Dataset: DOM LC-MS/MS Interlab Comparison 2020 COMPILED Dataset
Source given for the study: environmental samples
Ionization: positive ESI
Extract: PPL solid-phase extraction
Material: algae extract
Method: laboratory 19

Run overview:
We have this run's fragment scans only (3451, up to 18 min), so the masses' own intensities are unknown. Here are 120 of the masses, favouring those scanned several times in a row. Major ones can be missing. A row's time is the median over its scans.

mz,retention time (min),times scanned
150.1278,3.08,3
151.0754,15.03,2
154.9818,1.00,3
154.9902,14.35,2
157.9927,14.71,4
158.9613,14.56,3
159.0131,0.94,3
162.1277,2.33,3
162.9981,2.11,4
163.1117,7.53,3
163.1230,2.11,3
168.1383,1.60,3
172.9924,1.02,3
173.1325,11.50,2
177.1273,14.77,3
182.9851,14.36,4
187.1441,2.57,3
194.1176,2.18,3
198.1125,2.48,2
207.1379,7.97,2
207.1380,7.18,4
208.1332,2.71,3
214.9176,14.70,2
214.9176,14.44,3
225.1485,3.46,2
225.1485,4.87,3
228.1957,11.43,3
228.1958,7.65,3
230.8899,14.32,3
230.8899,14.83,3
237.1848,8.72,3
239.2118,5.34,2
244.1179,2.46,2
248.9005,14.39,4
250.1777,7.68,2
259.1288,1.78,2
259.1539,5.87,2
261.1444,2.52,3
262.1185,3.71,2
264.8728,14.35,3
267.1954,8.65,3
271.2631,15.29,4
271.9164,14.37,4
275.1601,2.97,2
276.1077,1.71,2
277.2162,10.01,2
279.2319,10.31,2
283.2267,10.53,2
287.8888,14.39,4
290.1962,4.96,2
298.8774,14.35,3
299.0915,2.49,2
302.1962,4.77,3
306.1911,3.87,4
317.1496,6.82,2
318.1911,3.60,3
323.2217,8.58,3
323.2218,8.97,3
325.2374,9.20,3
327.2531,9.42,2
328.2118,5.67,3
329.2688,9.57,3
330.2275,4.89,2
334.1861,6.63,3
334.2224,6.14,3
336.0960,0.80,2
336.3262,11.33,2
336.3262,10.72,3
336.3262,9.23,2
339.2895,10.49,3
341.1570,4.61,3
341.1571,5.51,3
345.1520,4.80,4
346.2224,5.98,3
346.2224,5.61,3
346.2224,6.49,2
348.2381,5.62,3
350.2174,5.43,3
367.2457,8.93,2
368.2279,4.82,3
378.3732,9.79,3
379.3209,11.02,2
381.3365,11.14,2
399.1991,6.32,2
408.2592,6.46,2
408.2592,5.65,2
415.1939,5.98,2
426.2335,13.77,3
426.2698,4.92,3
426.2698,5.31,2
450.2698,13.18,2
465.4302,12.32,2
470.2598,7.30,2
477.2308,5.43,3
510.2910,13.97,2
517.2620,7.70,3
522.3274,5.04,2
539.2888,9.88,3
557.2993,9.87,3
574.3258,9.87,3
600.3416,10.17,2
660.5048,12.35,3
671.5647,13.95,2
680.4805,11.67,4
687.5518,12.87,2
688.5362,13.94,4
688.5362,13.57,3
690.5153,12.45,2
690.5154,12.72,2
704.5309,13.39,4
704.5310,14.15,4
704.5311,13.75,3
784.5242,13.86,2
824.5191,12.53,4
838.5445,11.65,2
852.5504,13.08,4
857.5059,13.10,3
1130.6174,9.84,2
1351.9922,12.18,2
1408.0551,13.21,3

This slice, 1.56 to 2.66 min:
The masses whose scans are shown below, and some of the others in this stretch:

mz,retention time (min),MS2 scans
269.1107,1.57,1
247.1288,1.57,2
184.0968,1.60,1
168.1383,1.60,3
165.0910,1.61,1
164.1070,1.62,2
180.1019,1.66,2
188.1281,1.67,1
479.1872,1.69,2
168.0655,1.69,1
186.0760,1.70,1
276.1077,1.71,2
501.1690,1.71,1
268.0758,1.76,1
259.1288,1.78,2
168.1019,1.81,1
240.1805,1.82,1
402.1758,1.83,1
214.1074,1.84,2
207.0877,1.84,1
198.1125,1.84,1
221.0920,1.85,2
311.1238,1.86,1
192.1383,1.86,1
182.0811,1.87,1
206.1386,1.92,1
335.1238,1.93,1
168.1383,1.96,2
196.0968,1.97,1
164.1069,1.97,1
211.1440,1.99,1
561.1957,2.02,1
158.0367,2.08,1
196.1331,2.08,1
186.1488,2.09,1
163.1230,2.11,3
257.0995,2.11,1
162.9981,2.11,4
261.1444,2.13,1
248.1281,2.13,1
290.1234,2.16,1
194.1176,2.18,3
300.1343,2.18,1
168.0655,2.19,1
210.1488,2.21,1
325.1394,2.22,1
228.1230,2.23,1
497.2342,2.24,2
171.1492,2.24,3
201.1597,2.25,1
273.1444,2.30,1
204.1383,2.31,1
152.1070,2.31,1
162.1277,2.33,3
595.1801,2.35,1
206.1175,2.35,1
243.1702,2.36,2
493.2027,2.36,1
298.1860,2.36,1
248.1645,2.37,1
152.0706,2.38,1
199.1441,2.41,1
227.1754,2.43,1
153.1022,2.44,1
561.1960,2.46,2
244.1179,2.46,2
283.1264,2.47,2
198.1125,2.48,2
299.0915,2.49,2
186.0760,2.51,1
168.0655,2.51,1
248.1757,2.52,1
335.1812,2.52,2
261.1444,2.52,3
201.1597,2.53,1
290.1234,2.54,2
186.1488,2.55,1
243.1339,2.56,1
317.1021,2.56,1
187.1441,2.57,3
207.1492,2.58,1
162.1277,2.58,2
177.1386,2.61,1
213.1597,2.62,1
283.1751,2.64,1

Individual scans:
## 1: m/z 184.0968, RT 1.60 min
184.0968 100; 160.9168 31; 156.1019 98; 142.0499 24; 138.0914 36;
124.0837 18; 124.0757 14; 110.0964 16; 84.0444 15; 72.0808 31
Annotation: Composition C9H14NO3+; not identified further. May be an in-source fragment.
Peak formulas, by exact mass: 72.0808 C4H10N+; 84.0444 C4H6NO+; 110.0964 C7H12N+ (C2H2O3 lost); 124.0757 C7H10NO+ (C2H4O2 lost); 138.0914 C8H12NO+ (CH2O2 lost); 142.0499 C6H8NO3+ (C3H6 lost); 156.1019 C8H14NO2+ (CO lost); 184.0968 precursor

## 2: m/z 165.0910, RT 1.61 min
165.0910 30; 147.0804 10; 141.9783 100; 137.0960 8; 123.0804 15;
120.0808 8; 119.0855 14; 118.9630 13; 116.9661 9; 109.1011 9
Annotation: Composition C10H13O2+; not identified further.

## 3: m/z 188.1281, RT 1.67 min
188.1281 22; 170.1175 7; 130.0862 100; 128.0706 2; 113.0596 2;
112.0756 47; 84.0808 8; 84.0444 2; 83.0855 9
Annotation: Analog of 1-Acetylpiperidine-4-carboxylic acid (CC(=O)N1CCC(C(=O)O)CC1); mass difference +16.0313, +CH4. Ion C9H18NO3+, neutral C9H17NO3. The formula is firmer than the structure.
Peak formulas, by exact mass: 83.0855 C6H11+; 84.0444 C4H6NO+; 84.0808 C5H10N+; 112.0756 C6H10NO+ (C3H8O2 lost); 130.0862 C6H12NO2+ (C3H6O lost); 170.1175 C9H16NO2+ (H2O lost); 188.1281 precursor

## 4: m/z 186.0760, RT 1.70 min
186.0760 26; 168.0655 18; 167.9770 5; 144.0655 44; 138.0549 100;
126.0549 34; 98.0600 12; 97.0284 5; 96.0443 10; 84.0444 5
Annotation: Composition C8H12NO4+; not identified further. Class: Organooxygen compounds.
Peak formulas, by exact mass: 84.0444 C4H6NO+; 96.0443 C5H6NO+ (C3H6O3 lost); 97.0284 C5H5O2+ (C3H7NO2 lost); 98.0600 C5H8NO+ (C3H4O3 lost); 126.0549 C6H8NO2+ (C2H4O2 lost); 138.0549 C7H8NO2+ (CH4O2 lost); 144.0655 C6H10NO3+ (C2H2O lost); 168.0655 C8H10NO3+ (H2O lost); 186.0760 precursor

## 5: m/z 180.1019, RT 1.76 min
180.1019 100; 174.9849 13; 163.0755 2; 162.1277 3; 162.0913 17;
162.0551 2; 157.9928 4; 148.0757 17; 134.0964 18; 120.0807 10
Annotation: C10H14NO2+; most likely C10H13NO2 as [M+H]+. No structure assigned.
Peak formulas, by exact mass: 120.0807 C8H10N+ (C2H4O2 lost); 134.0964 C9H12N+ (CH2O2 lost); 148.0757 C9H10NO+ (CH4O lost); 162.0913 C10H12NO+ (H2O lost); 163.0755 C10H11O2+ (NH3 lost); 180.1019 precursor

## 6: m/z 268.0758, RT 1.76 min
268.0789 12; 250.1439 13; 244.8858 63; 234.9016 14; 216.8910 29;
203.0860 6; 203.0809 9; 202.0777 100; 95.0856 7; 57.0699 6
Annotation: Small ions: 95.0856 C7H11+, 57.0699 C4H9+. No formula scored well. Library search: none.

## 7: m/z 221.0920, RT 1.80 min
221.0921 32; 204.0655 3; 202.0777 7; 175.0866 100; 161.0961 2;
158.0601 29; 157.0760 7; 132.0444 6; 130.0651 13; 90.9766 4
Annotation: C11H13N2O3+; most likely C11H12N2O3 as [M+H]+. No structure assigned. Class: Indoles and derivatives.
Chance of each structure for C11H12N2O3 [M+H]+: Oxindolylalanine, NC(CC1C(=O)Nc2ccccc21)C(=O)O: 0.51; O=C(O)C1CC2c3ccccc3NOC2N1: 0.04; 2-(3-amino-2-oxo-3,4-dihydro-1H-quinolin-4-yl)acetic acid, NC1C(=O)Nc2ccccc2C1CC(=O)O: 0.04; O=C(O)C1CC2(O)c3ccccc3NC2N1: 0.03; none of these: 0.38
Peak formulas, by exact mass: 130.0651 C9H8N+ (C2H5NO3 lost); 132.0444 C8H6NO+ (C3H7NO2 lost); 157.0760 C10H9N2+ (CH2O2 + H2O lost); 158.0601 C10H8NO+ (CH5NO2 lost); 175.0866 C10H11N2O+ (CH2O2 lost); 221.0921 precursor

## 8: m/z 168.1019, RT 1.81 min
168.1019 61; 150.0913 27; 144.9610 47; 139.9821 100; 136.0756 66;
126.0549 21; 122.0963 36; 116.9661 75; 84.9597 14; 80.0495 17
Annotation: Ion formula probably C9H14NO2+. May be an in-source fragment.

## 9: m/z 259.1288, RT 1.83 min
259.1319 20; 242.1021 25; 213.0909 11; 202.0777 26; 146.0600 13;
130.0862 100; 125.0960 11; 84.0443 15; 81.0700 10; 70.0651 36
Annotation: C11H19N2O5+; most likely C11H18N2O5 as [M+H]+. No structure assigned. Class: Carboxylic acids and derivatives.
Peak formulas, by exact mass: 70.0651 C4H8N+; 81.0700 C6H9+; 84.0443 C4H6NO+; 130.0862 C6H12NO2+; 146.0600 C9H8NO+; 242.1021 C11H16NO5+ (NH3 lost)

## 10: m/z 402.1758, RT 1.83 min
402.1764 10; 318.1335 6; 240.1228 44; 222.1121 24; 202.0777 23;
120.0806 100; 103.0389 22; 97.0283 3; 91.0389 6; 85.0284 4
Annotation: Composition C18H28NO9+; not identified further.
Peak formulas, by exact mass: 85.0284 C4H5O2+; 91.0389 C3H7O3+; 103.0389 C4H7O3+; 120.0806 C8H10N+; 222.1121 C12H16NO3+; 240.1228 C12H18NO4+; 318.1335 C17H20NO5+; 402.1764 precursor

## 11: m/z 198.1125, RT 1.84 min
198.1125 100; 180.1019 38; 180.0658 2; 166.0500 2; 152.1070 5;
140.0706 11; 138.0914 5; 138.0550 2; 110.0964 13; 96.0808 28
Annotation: C10H16NO3+; most likely C10H15NO3 as [M+H]+. No structure assigned.
Peak formulas, by exact mass: 96.0808 C6H10N+; 110.0964 C7H12N+ (C3H4O3 lost); 138.0550 C7H8NO2+ (C3H8O lost); 138.0914 C8H12NO+ (C2H4O2 lost); 140.0706 C7H10NO2+ (C3H6O lost); 152.1070 C9H14NO+ (CH2O2 lost); 180.1019 C10H14NO2+ (H2O lost); 198.1125 precursor

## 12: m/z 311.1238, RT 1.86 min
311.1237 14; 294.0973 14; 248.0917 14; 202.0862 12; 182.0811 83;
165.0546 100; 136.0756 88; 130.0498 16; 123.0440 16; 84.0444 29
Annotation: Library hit: Glutamyltyrosine; C14H18N2O6; [M+H]+; C(=O)(CCC(N)C(=O)O)NC(Cc1ccc(O)cc1)C(=O)O. (Organic acids and derivatives > Carboxylic acids and derivatives).
Peak formulas, by exact mass: 84.0444 C4H6NO+; 123.0440 C7H7O2+; 130.0498 C5H8NO3+; 136.0756 C8H10NO+ tyrosine immonium; 165.0546 C9H9O3+; 182.0811 C9H12NO3+; 248.0917 C13H14NO4+ (CH5NO2 lost); 294.0973 C14H16NO6+ (NH3 lost); 311.1237 precursor

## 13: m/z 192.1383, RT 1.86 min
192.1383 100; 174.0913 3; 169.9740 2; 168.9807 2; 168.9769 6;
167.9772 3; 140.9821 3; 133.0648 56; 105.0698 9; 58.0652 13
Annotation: Composition C12H18NO+; not identified further.
Peak formulas, by exact mass: 58.0652 C3H8N+; 105.0698 C8H9+ (C4H9NO lost); 133.0648 C9H9O+ (C3H9N lost); 192.1383 precursor

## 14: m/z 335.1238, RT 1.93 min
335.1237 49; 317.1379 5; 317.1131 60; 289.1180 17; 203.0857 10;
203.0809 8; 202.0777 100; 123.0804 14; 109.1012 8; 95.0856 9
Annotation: Ion formula probably C16H19N2O6+. Another ion of the same compound would help confirm this.

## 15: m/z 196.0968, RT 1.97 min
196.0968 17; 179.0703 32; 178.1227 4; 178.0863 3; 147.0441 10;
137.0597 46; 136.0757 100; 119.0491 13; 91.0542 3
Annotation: [M+H]+, C10H13NO3, COC(=O)C(N)Cc1ccc(O)cc1, Tyrosine methyl ester [level 2]. Belongs to Carboxylic acids and derivatives.
Peak formulas, by exact mass: 91.0542 C7H7+ benzyl/tropylium; 119.0491 C8H7O+ (C2H7NO2 lost); 136.0757 C8H10NO+ tyrosine immonium; 137.0597 C8H9O2+ (C2H5NO lost); 147.0441 C9H7O2+; 179.0703 C10H11O3+ (NH3 lost); 196.0968 precursor

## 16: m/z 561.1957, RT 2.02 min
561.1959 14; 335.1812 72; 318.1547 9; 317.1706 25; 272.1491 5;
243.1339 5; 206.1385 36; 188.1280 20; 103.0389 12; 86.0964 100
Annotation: Ion formula probably C20H37N2O14S+.
Peak formulas, by exact mass: 86.0964 C5H12N+; 103.0389 C4H7O3+; 188.1280 C9H18NO3+; 206.1385 C9H20NO4+; 243.1339 C11H19N2O4+; 272.1491 C13H22NO5+; 317.1706 C14H25N2O6+; 318.1547 C14H24NO7+; 335.1812 C14H27N2O7+; 561.1959 precursor

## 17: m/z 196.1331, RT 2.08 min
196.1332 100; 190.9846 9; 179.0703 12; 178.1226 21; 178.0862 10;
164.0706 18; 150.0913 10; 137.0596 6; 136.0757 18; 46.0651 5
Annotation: Composition C11H18NO2+; not identified further.
Peak formulas, by exact mass: 46.0651 C2H8N+; 136.0757 C8H10NO+ (C3H8O lost); 137.0596 C8H9O2+ (C3H9N lost); 150.0913 C9H12NO+ (C2H6O lost); 178.1226 C11H16NO+ (H2O lost); 196.1332 precursor

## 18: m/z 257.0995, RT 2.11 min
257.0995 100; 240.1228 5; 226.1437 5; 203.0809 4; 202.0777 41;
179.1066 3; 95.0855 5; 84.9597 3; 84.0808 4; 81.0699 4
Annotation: Small ions: 95.0855 C7H11+, 84.0808 C5H10N+, 81.0699 C6H9+. No formula scored well. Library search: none.

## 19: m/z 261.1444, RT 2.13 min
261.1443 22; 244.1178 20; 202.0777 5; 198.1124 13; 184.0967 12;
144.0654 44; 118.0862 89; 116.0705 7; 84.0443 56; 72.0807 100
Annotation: C11H21N2O5+; most likely C11H20N2O5 as [M+H]+. No structure assigned. Class: Carboxylic acids and derivatives.
Chance of each structure for C11H20N2O5 [M+H]+: COC(=O)C(N)CCC(=O)NC(C(=O)O)C(C)C (in silico): 0.12; none of these: 0.88
Peak formulas, by exact mass: 72.0807 C4H10N+; 84.0443 C4H6NO+; 116.0705 C5H10NO2+; 118.0862 C5H12NO2+; 144.0654 C6H10NO3+; 184.0967 C9H14NO3+ (C2H7NO2 lost); 198.1124 C10H16NO3+ (CH5NO2 lost); 244.1178 C11H18NO5+ (NH3 lost); 261.1443 precursor

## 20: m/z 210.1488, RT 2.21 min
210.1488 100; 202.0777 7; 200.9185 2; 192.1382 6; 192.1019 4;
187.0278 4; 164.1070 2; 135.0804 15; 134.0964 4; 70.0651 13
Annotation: Composition C12H20NO2+; not identified further.
Peak formulas, by exact mass: 70.0651 C4H8N+; 134.0964 C9H12N+ (C3H8O2 lost); 135.0804 C9H11O+ (C3H9NO lost); 164.1070 C10H14NO+ (C2H6O lost); 192.1382 C12H18NO+ (H2O lost); 210.1488 precursor

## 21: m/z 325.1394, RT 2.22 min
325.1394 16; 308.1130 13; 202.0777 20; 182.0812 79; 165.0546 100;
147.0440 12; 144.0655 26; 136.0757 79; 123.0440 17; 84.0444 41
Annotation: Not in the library, but it fragments like Glutamyltyrosine (NC(CCC(=O)NC(Cc1ccc(O)cc1)C(=O)O)C(=O)O) offset by +14.0157 = +CH2. Ion C15H21N2O6+, neutral C15H20N2O6. Probably one more CH2 (methylated form or homolog); the site is not known. The formula is firmer than the structure.
Peak formulas, by exact mass: 84.0444 C4H6NO+; 123.0440 C7H7O2+; 136.0757 C8H10NO+; 144.0655 C6H10NO3+; 147.0440 C9H7O2+; 165.0546 C9H9O3+; 182.0812 C9H12NO3+; 308.1130 C15H18NO6+ (NH3 lost); 325.1394 precursor

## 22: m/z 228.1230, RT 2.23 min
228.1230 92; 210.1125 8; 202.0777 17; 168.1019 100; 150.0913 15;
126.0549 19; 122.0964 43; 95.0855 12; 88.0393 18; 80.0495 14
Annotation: C11H18NO4+; most likely C11H17NO4 as [M+H]+. No structure assigned. Class: Carboxylic acids and derivatives.
Peak formulas, by exact mass: 80.0495 C5H6N+; 88.0393 C3H6NO2+; 95.0855 C7H11+; 122.0964 C8H12N+; 126.0549 C6H8NO2+; 150.0913 C9H12NO+ (C2H6O3 lost); 168.1019 C9H14NO2+ (C2H4O2 lost); 210.1125 C11H16NO3+ (H2O lost); 228.1230 precursor

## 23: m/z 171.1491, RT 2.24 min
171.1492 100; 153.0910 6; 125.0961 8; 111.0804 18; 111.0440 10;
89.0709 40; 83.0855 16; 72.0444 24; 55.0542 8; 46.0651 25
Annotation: C9H19N2O+; most likely C9H18N2O as [M+H]+. No structure assigned.
Chance of each structure for C9H18N2O [M+H]+: 3-Cyclohexyl-1,1-dimethylurea, CN(C)C(=O)NC1CCCCC1: 0.38; none of these: 0.62
Peak formulas, by exact mass: 46.0651 C2H8N+; 55.0542 C4H7+; 72.0444 C3H6NO+ (C6H13N lost); 83.0855 C6H11+ (C3H8N2O lost); 89.0709 C3H9N2O+ (C6H10 lost); 111.0804 C7H11O+ (C2H8N2 lost); 171.1492 precursor

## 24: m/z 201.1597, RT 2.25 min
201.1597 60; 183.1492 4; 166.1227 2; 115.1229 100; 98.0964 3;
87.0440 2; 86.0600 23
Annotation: Composition C10H21N2O2+; not identified further.
Peak formulas, by exact mass: 86.0600 C4H8NO+; 115.1229 C6H15N2+ (C4H6O2 lost); 183.1492 C10H19N2O+ (H2O lost); 201.1597 precursor

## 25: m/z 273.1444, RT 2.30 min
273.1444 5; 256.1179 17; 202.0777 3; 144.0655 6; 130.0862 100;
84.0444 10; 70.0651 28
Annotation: C12H21N2O5+; most likely C12H20N2O5 as [M+H]+. No structure assigned. Class: Carboxylic acids and derivatives.
Chance of each structure for C12H20N2O5 [M+H]+: COC(=O)C(N)CCC(=O)N1CCCC1C(=O)OC (in silico): 0.17; none of these: 0.83
Peak formulas, by exact mass: 70.0651 C4H8N+; 84.0444 C4H6NO+; 130.0862 C6H12NO2+; 144.0655 C6H10NO3+; 256.1179 C12H18NO5+ (NH3 lost); 273.1444 precursor

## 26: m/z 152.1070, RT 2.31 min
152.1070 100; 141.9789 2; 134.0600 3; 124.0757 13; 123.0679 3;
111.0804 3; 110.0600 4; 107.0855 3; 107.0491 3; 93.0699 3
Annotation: Composition C9H14NO+; not identified further.
Peak formulas, by exact mass: 93.0699 C7H9+ (C2H5NO lost); 107.0491 C7H7O+ (C2H7N lost); 107.0855 C8H11+ (CH3NO lost); 110.0600 C6H8NO+ (C3H6 lost); 111.0804 C7H11O+ (C2H3N lost); 124.0757 C7H10NO+ (C2H4 lost); 152.1070 precursor

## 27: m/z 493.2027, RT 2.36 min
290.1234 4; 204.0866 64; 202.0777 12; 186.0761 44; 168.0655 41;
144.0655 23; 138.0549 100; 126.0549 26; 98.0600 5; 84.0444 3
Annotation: C20H33N2O12+; most likely C20H32N2O12 as [M+H]+. No structure assigned. Class: Organooxygen compounds.
Peak formulas, by exact mass: 98.0600 C5H8NO+; 126.0549 C6H8NO2+; 138.0549 C7H8NO2+; 144.0655 C6H10NO3+; 168.0655 C8H10NO3+; 186.0761 C8H12NO4+; 204.0866 C8H14NO5+; 290.1234 C12H20NO7+

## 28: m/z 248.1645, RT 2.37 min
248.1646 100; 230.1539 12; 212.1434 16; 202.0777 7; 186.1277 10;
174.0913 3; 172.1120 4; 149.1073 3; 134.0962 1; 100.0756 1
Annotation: C15H22NO2+; most likely C15H21NO2 as [M+H]+. No structure assigned.
Peak formulas, by exact mass: 100.0756 C5H10NO+; 134.0962 C9H12N+; 172.1120 C12H14N+ (C3H8O2 lost); 174.0913 C11H12NO+ (C4H10O lost); 186.1277 C13H16N+ (C2H6O2 lost); 212.1434 C15H18N+ (2 H2O lost); 230.1539 C15H20NO+ (H2O lost); 248.1646 precursor

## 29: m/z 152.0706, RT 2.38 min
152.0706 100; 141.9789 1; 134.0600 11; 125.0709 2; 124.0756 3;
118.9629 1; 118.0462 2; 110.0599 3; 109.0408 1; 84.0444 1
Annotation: C8H10NO2+; most likely C8H9NO2 as [M+H]+. No structure assigned.
Chance of each structure: 5-acetyl-1,3-dihydroazepin-2-one, CC(=O)C1=CCC(=O)NC=C1 as [M+H]+: 0.09; pyridoxine, Cc1ncc(CO)c(CO)c1O as [M+H-H2O]+: 0.07; 2-hydroxy-1,2,6,7-tetrahydrocyclopenta[b]pyridin-5-one, O=C1CCC2=C1C=CC(O)N2 as [M+H]+: 0.05; none of these: 0.79
Peak formulas, by exact mass: 84.0444 C4H6NO+ (C4H4O lost); 110.0599 C6H8NO+ (C2H2O lost); 124.0756 C7H10NO+ (CO lost); 134.0600 C8H8NO+ (H2O lost); 152.0706 precursor

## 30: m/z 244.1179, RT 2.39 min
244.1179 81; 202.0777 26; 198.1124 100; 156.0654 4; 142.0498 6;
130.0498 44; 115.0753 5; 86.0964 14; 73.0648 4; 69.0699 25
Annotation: Composition C11H18NO5+; not identified further. Class: Carboxylic acids and derivatives.
Peak formulas, by exact mass: 69.0699 C5H9+; 73.0648 C4H9O+; 86.0964 C5H12N+; 115.0753 C6H11O2+; 130.0498 C5H8NO3+; 142.0498 C6H8NO3+; 198.1124 C10H16NO3+ (CH2O2 lost); 244.1179 precursor

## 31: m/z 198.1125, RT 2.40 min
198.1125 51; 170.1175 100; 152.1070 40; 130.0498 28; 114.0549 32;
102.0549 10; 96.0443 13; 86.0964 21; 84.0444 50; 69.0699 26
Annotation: Composition C10H16NO3+; not identified further. Class: Carboxylic acids and derivatives.
Peak formulas, by exact mass: 69.0699 C5H9+; 84.0444 C4H6NO+; 86.0964 C5H12N+; 96.0443 C5H6NO+; 102.0549 C4H8NO2+ (C6H8O lost); 114.0549 C5H8NO2+ (C5H8O lost); 130.0498 C5H8NO3+ (C5H8 lost); 152.1070 C9H14NO+ (CH2O2 lost); 170.1175 C9H16NO2+ (CO lost); 198.1125 precursor

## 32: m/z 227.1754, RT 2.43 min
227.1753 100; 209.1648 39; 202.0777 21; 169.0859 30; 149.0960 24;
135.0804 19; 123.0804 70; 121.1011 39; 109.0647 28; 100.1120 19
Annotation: Composition C12H23N2O2+; not identified further.
Peak formulas, by exact mass: 100.1120 C6H14N+; 109.0647 C7H9O+; 135.0804 C9H11O+; 149.0960 C10H13O+; 209.1648 C12H21N2O+ (H2O lost); 227.1753 precursor

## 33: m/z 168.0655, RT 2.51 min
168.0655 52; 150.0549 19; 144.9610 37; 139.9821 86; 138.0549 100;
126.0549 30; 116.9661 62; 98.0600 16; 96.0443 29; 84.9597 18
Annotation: Composition C8H10NO3+; not identified further.
Peak formulas, by exact mass: 96.0443 C5H6NO+ (C3H4O2 lost); 98.0600 C5H8NO+ (C3H2O2 lost); 126.0549 C6H8NO2+ (C2H2O lost); 138.0549 C7H8NO2+ (CH2O lost); 150.0549 C8H8NO2+ (H2O lost); 168.0655 precursor

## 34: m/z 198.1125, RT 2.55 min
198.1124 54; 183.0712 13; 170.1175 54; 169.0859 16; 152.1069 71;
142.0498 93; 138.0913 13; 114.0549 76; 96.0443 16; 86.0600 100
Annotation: Composition C10H16NO3+; not identified further.
Peak formulas, by exact mass: 86.0600 C4H8NO+; 96.0443 C5H6NO+; 114.0549 C5H8NO2+ (C5H8O lost); 138.0913 C8H12NO+ (C2H4O2 lost); 142.0498 C6H8NO3+ (C4H8 lost); 152.1069 C9H14NO+ (CH2O2 lost); 169.0859 C9H13O3+ (CH3N lost); 170.1175 C9H16NO2+ (CO lost); 198.1124 precursor

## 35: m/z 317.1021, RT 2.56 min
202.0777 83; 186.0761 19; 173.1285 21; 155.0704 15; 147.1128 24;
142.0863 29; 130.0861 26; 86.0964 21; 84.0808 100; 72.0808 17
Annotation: Small ions: 173.1285 C8H17N2O2+, 155.0704 C8H11O3+, 147.1128 C6H15N2O2+, 142.0863 C7H12NO2+, 130.0861 C6H12NO2+, 86.0964 C5H12N+, 84.0808 C5H10N+, 72.0808 C4H10N+. No formula scored well. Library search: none.

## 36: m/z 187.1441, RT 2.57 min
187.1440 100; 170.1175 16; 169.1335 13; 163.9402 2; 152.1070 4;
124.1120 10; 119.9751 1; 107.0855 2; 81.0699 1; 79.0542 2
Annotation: C9H19N2O2+; most likely C9H18N2O2 as [M+H]+. No structure assigned.
Peak formulas, by exact mass: 79.0542 C6H7+; 81.0699 C6H9+; 107.0855 C8H11+; 124.1120 C8H14N+ (CH5NO2 lost); 152.1070 C9H14NO+ (H2O + NH3 lost); 169.1335 C9H17N2O+ (H2O lost); 170.1175 C9H16NO2+ (NH3 lost); 187.1440 precursor

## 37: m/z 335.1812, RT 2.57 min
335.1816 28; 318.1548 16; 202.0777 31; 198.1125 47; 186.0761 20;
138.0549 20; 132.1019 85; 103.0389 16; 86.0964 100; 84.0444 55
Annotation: Composition C14H27N2O7+; not identified further. Class: Carboxylic acids and derivatives.
Peak formulas, by exact mass: 84.0444 C4H6NO+; 86.0964 C5H12N+; 103.0389 C4H7O3+; 132.1019 C6H14NO2+; 138.0549 C7H8NO2+; 186.0761 C8H12NO4+; 198.1125 C10H16NO3+; 318.1548 C14H24NO7+ (NH3 lost); 335.1816 precursor

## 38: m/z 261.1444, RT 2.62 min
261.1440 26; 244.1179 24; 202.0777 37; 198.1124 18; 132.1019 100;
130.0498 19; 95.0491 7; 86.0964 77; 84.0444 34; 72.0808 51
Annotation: [M+H]+ of C11H20N2O5. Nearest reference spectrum gamma-Glutamylleucine, CC(C)CC(NC(=O)CCC(N)C(=O)O)C(=O)O; the fit is partial, so an isomer is as likely. Compound class: Organic acids and derivatives > Carboxylic acids and derivatives.
Peak formulas, by exact mass: 84.0444 C4H6NO+; 86.0964 C5H12N+; 130.0498 C5H8NO3+; 132.1019 C6H14NO2+; 198.1124 C10H16NO3+ (CH5NO2 lost); 244.1179 C11H18NO5+ (NH3 lost); 261.1440 precursor

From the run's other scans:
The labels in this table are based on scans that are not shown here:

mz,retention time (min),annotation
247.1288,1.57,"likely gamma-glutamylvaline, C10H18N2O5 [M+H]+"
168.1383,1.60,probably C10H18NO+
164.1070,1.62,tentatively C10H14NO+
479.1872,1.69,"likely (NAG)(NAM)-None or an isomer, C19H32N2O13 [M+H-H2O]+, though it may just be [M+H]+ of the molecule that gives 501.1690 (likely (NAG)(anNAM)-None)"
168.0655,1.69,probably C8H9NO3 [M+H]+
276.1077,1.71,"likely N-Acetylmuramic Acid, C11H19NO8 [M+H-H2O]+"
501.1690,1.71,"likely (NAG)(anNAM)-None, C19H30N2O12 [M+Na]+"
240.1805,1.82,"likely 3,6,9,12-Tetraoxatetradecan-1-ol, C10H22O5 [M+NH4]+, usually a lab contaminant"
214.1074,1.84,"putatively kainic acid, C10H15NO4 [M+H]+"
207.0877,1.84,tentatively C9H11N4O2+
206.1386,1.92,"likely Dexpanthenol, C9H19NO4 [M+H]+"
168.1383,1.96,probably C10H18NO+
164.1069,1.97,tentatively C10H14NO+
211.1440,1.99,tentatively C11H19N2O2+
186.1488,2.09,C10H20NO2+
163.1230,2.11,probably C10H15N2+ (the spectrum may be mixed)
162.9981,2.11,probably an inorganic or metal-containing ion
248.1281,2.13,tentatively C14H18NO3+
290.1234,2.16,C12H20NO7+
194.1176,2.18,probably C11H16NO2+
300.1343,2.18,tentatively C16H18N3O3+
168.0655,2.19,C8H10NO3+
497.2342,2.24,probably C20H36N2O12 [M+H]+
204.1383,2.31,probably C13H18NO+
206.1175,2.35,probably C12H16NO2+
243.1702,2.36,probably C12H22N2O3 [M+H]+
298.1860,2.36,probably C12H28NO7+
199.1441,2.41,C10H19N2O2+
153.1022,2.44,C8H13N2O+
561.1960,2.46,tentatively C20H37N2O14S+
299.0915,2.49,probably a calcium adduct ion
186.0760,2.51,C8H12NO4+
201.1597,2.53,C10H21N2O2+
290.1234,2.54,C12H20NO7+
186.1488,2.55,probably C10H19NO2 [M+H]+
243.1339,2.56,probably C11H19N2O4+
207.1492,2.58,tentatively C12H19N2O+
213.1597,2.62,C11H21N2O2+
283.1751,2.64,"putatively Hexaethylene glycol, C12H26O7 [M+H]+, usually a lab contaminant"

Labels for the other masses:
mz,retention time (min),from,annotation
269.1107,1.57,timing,probably [M+Na]+ of the molecule that gives 247.1288 (likely gamma-glutamylvaline)
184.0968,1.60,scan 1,C9H14NO3+
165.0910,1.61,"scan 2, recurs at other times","probably C10H13O2+ (perhaps background, or a peak's tail)"
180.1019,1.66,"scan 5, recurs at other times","probably C10H13NO2 [M+H]+ (perhaps background, or a peak's tail)"
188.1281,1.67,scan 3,C9H18NO3+
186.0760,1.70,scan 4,C8H12NO4+
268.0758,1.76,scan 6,unassigned
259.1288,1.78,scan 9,probably C11H18N2O5 [M+H]+
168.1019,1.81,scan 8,tentatively C9H14NO2+
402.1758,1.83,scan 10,C18H28NO9+
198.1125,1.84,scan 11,probably C10H15NO3 [M+H]+
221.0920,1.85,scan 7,probably C11H12N2O3 [M+H]+
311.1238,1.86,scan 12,"putatively Glutamyltyrosine, C14H18N2O6 [M+H]+"
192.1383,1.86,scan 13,C12H18NO+
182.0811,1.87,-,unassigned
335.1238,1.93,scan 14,tentatively C16H19N2O6+
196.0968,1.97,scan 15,"putatively Tyrosine methyl ester, C10H13NO3 [M+H]+"
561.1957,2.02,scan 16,tentatively C20H37N2O14S+
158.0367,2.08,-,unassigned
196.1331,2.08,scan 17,C11H18NO2+
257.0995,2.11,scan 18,unassigned
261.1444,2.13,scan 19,probably C11H20N2O5 [M+H]+
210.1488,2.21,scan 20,C12H20NO2+
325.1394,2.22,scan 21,C15H21N2O6+
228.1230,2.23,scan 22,probably C11H17NO4 [M+H]+
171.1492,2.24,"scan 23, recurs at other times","probably C9H18N2O [M+H]+ (perhaps background, or a peak's tail)"
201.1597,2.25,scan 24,C10H21N2O2+
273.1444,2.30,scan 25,probably C12H20N2O5 [M+H]+
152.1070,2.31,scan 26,C9H14NO+
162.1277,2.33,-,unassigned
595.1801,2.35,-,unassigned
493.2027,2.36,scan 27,probably C20H32N2O12 [M+H]+
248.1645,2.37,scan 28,probably C15H21NO2 [M+H]+
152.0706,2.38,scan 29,probably C8H9NO2 [M+H]+
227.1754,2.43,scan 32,C12H23N2O2+
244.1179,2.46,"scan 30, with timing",probably [M+H-NH3]+ of the molecule that gives 261.1444 (tentatively gamma-Glutamylleucine or an isomer)
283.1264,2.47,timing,probably [M+Na]+ of the molecule that gives 261.1444 (tentatively gamma-Glutamylleucine or an isomer)
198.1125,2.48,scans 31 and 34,C10H16NO3+
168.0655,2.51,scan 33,C8H10NO3+
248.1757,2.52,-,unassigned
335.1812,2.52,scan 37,C14H27N2O7+
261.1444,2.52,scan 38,"tentatively gamma-Glutamylleucine or an isomer, C11H20N2O5 [M+H]+"
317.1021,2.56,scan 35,unassigned
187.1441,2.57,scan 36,probably C9H18N2O2 [M+H]+
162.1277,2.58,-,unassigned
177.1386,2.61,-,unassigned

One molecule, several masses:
- At 1.57 min, 2 masses probably come from one molecule, likely gamma-glutamylvaline (C10H18N2O5): 247.1288 [M+H]+ and 269.1107 [M+Na]+.
- At 2.52 min, 3 masses probably come from one molecule, tentatively gamma-Glutamylleucine or an isomer (C11H20N2O5): 261.1444 [M+H]+, 283.1264 [M+Na]+ and 244.1179 [M+H-NH3]+.